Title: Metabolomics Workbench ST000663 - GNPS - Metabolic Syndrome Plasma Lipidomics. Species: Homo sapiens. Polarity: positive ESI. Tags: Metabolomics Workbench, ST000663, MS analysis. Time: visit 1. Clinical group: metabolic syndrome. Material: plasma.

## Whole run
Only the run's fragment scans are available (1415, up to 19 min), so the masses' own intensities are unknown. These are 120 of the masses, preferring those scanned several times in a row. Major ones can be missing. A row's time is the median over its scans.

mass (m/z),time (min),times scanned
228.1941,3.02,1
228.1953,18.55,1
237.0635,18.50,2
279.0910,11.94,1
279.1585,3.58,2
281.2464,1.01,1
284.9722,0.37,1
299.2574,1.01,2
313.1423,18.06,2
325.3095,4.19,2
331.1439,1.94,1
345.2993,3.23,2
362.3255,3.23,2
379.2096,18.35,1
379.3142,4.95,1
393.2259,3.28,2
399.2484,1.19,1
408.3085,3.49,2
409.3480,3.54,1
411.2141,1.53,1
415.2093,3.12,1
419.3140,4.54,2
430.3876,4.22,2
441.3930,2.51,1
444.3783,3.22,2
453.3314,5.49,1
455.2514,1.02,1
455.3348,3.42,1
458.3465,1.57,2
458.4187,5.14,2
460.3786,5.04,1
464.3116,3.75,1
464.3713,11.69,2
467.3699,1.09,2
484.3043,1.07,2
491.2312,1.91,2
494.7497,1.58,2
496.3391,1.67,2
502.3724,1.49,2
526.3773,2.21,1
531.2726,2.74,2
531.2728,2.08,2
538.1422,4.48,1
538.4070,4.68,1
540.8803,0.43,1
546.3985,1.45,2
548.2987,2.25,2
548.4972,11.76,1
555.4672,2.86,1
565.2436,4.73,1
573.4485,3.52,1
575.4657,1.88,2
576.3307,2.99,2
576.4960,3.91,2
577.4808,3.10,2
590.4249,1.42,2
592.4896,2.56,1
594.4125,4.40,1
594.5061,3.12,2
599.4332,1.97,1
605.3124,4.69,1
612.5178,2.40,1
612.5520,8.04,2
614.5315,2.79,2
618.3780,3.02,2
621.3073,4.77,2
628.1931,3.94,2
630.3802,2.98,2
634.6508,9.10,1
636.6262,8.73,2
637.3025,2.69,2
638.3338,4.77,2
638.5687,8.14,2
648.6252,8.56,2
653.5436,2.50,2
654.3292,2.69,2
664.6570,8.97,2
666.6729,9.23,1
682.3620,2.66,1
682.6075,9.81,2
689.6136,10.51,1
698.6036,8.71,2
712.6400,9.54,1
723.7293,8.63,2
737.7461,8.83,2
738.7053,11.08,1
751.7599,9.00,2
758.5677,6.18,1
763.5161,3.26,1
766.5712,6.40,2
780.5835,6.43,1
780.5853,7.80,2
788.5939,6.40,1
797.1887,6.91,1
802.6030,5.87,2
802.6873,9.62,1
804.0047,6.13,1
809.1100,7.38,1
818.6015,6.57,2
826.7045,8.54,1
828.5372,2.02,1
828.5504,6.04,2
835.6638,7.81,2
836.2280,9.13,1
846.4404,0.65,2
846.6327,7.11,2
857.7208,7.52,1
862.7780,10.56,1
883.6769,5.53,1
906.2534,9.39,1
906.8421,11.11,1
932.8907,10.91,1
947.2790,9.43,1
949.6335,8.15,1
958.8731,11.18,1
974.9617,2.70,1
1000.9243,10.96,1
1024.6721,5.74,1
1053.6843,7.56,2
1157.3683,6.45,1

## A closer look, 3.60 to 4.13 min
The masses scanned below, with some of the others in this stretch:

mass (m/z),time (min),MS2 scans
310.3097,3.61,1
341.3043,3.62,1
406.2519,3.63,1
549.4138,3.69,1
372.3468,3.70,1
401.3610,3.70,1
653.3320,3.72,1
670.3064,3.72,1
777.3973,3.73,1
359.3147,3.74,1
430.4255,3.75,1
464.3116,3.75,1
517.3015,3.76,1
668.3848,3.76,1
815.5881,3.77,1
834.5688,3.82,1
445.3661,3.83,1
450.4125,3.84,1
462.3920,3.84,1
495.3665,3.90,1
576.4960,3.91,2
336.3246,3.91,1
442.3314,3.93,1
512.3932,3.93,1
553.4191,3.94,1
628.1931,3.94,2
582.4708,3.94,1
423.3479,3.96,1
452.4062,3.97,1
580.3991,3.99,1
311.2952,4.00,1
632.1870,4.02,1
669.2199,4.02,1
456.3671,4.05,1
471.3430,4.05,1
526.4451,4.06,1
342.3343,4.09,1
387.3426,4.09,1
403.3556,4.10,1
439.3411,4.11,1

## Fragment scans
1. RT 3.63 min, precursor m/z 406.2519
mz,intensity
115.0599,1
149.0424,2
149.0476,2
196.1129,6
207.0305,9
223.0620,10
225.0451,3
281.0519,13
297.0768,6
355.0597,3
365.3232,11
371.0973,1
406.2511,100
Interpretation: Tentative composition C30H32N+. A better scan would help confirm this.

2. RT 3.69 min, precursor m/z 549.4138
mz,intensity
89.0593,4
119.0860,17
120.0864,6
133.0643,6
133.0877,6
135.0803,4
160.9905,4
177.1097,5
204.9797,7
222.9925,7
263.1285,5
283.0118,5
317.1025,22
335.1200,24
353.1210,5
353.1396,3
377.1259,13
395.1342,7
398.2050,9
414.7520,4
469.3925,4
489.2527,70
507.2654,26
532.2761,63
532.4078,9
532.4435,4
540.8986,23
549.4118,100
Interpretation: Low-mass fragments fit 119.0860 C9H11+, 89.0593 C4H9O2+.

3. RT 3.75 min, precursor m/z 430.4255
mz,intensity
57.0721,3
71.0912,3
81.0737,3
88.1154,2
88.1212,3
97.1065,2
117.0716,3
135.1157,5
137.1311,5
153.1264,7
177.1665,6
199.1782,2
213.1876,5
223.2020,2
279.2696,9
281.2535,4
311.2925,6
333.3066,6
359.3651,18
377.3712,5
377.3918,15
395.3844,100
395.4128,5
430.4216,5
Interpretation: Tentative composition C26H56NO3+. A better scan would help confirm this.

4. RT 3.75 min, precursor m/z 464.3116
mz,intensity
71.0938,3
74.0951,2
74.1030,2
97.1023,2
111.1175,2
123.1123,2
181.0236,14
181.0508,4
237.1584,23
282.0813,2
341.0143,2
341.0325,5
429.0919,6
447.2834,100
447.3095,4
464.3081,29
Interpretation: Formula candidates: C25H42N3O5+ 0.15.

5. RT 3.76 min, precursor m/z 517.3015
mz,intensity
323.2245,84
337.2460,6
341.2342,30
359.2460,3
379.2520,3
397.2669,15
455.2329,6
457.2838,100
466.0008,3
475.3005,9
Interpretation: Precursor loses C2H4O2 to 457.2838. Formula candidates: C25H46N2O7P+ 0.20.

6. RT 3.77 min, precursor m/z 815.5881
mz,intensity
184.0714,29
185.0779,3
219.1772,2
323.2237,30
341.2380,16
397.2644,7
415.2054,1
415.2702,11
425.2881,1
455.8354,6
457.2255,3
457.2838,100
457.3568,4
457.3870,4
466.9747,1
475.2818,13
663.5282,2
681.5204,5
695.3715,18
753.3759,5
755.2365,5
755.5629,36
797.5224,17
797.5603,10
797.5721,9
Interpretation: Ion C44H84N2O9P+, likely [M+NH4]+ of C44H80NO9P; structure open. A better scan would help confirm this.
Annotated peaks: 457.2838 C23H42N2O5P+; 457.3568 C25H50N2O3P+; 457.3870 C27H53O5+; 475.2818 C24H44O7P+; 755.5629 C43H80O8P+ (CH4N2O lost); 797.5603 C44H80NO9P+•

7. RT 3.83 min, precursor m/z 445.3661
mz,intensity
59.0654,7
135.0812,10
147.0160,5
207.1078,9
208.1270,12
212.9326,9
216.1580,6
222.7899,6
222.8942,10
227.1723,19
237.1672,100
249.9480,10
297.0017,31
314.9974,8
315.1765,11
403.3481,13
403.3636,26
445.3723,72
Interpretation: Tentative composition C29H49O3+. A better scan would help confirm this.

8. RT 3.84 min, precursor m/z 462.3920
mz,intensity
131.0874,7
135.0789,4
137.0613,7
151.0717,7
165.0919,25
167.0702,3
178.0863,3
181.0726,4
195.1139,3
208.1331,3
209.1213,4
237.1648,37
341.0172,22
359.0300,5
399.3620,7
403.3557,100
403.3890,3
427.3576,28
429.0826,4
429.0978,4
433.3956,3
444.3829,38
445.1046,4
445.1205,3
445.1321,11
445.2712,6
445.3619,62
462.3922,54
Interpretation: Tentative composition C29H52NO3+. This ion alone may not settle the call.
Annotated peaks: 165.0919 C10H13O2+; 237.1648 C18H21+; 399.3620 C28H47O+ (CH5NO2 lost); 403.3557 C27H47O2+ (C2H5NO lost); 427.3576 C29H47O2+ (H2O + NH3 lost); 444.3829 C29H50NO2+ (H2O lost); 462.3922 precursor

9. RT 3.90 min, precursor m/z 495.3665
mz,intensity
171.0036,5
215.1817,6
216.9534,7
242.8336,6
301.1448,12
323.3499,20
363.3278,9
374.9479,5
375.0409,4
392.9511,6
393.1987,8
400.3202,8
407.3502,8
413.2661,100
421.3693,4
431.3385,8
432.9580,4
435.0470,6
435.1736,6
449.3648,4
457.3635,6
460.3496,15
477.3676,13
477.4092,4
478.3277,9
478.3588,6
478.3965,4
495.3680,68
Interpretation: Tentative composition C29H51O6+. This ion alone may not settle the call.

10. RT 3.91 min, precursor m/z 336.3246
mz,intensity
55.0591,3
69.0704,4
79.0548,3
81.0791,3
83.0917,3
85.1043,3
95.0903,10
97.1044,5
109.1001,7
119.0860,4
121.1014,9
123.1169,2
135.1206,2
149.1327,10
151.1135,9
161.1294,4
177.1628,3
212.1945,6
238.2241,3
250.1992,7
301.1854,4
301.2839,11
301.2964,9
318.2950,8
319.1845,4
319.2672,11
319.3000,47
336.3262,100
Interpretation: Tentative composition C22H42NO+.

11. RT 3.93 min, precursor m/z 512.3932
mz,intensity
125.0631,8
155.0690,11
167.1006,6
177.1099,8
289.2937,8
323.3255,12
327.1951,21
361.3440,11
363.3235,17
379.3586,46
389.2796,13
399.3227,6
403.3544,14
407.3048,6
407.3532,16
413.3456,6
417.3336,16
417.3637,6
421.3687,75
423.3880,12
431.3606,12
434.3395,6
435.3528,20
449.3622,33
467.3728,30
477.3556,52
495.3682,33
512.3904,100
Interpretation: The ion is C29H54NO6+.
Annotated peaks: 155.0690 C8H11O3+; 361.3440 C25H45O+ (C4H9NO5 lost); 363.3235 C24H43O2+ (C5H11NO4 lost); 379.3586 C25H47O2+ (C4H7NO4 lost); 399.3227 C27H43O2+; 403.3544 C27H47O2+ (C2H7NO4 lost); 407.3532 C26H47O3+ (C3H7NO3 lost); 417.3336 C27H45O3+; 421.3687 C27H49O3+ (C2H5NO3 lost); 449.3622 C28H49O4+ (CH5NO2 lost); 467.3728 C28H51O5+ (CH3NO lost); 477.3556 C29H49O5+ (H2O + NH3 lost); 495.3682 C29H51O6+ (NH3 lost); 512.3904 precursor

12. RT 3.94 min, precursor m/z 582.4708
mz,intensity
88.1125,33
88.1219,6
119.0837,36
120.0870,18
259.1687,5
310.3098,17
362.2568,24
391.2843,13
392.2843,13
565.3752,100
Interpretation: Tentative composition C34H64NO6+. A better scan would help confirm this.

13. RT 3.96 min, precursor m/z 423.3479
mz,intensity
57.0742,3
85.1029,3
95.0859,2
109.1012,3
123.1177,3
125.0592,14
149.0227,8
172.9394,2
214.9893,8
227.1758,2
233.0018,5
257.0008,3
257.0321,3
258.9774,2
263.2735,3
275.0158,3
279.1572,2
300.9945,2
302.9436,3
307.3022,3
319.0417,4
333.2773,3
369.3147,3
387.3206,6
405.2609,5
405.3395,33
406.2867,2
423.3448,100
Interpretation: Precursor loses H2O to 405.3395. Low-mass fragments fit 123.1177 C9H15+, 109.1012 C8H13+, 95.0859 C7H11+.

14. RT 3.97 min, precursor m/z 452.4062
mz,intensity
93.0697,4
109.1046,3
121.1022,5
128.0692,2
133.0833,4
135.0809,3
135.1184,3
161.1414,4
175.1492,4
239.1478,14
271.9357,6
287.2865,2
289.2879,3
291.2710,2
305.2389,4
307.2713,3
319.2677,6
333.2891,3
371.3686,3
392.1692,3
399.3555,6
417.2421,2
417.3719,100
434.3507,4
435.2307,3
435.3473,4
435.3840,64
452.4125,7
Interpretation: Ion C28H54NO3+, likely [M+NH4]+ of C28H50O3; structure open.
Possible structures for C28H50O3 [M+NH4]+ (probability): 15-(5-nonylfuran-2-yl)pentadecanoic acid, CCCCCCCCCc1ccc(CCCCCCCCCCCCCCC(=O)O)o1: 40%; none of these: 60%
Annotated peaks: 121.1022 C9H13+; 175.1492 C13H19+; 417.3719 C28H49O2+ (H2O + NH3 lost); 435.3840 C28H51O3+ (NH3 lost); 452.4125 precursor

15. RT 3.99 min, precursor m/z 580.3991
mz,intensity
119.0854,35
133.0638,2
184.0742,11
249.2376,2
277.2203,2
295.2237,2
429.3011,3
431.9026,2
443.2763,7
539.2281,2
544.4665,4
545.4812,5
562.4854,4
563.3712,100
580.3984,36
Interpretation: Low-mass fragments fit 119.0854 C9H11+. Formula candidates: C36H54NO5+ 0.18.

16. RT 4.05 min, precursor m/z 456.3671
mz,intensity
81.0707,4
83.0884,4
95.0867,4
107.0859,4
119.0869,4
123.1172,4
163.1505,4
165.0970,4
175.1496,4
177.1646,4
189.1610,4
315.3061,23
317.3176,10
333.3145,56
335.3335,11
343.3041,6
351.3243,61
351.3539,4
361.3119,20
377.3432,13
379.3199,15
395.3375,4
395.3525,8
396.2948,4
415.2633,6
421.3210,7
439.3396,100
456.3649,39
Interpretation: Ion C26H50NO5+, likely [M+NH4]+ of C26H46O5; structure open.
Possible structures for C26H46O5 [M+NH4]+ (probability): CCCCCCCCCCCCCCCCCC=C1CC(CO)(COC(C)=O)OC1=O: 46%; none of these: 54%
Annotated peaks: 81.0707 C6H9+; 107.0859 C8H11+; 177.1646 C13H21+; 315.3061 C23H39+; 333.3145 C23H41O+ (C3H9NO4 lost); 351.3243 C23H43O2+ (C3H7NO3 lost); 361.3119 C24H41O2+; 377.3432 C25H45O2+ (CH5NO3 lost); 379.3199 C24H43O3+ (C2H7NO2 lost); 395.3525 C25H47O3+ (CH3NO2 lost); 439.3396 C26H47O5+ (NH3 lost); 456.3649 precursor

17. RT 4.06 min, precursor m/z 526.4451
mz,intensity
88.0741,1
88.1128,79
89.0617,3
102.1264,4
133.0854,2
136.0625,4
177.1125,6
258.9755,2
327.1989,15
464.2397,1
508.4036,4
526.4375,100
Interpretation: Low-mass fragments fit 88.1128 C5H14N+. Formula candidates: C31H60NO5+ 0.42.

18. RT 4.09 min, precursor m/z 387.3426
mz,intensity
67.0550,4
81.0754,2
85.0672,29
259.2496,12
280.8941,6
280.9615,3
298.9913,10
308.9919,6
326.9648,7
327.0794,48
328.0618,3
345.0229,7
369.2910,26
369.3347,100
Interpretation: The ion is C23H47O4+. A better scan would help confirm this.

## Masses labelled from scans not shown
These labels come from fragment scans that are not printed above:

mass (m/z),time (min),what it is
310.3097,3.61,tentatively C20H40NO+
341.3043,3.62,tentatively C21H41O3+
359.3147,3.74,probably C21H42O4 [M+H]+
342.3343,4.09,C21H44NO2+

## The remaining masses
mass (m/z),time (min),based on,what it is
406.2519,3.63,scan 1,tentatively C30H32N+
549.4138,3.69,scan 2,unknown
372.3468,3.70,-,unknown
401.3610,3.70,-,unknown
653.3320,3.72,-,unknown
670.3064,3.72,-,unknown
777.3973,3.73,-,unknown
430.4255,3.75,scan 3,tentatively C26H56NO3+
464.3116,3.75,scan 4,unknown
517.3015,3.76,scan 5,unknown
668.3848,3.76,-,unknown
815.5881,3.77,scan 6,probably C44H80NO9P [M+NH4]+
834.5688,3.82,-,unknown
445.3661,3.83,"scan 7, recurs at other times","tentatively C29H49O3+ (perhaps background, or a peak's tail)"
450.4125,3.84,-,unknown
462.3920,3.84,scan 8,tentatively C29H52NO3+
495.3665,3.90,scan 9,tentatively C29H51O6+
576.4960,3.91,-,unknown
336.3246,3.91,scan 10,tentatively C22H42NO+
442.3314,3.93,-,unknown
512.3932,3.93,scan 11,C29H54NO6+
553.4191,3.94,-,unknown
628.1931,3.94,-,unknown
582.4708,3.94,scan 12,tentatively C34H64NO6+
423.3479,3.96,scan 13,unknown
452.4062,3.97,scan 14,probably C28H50O3 [M+NH4]+
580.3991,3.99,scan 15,unknown
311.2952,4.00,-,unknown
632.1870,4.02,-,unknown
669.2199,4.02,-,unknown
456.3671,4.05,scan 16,probably C26H46O5 [M+NH4]+
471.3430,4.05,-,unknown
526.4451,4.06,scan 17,unknown
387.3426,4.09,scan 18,probably C23H47O4+
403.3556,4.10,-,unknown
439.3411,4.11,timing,probably [M+H]+ of the molecule that gives 456.3671 (C26H46O5)

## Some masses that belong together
- At 4.05 min, 2 masses probably come from one molecule, C26H46O5: 456.3671 [M+NH4]+ and 439.3411 [M+H]+.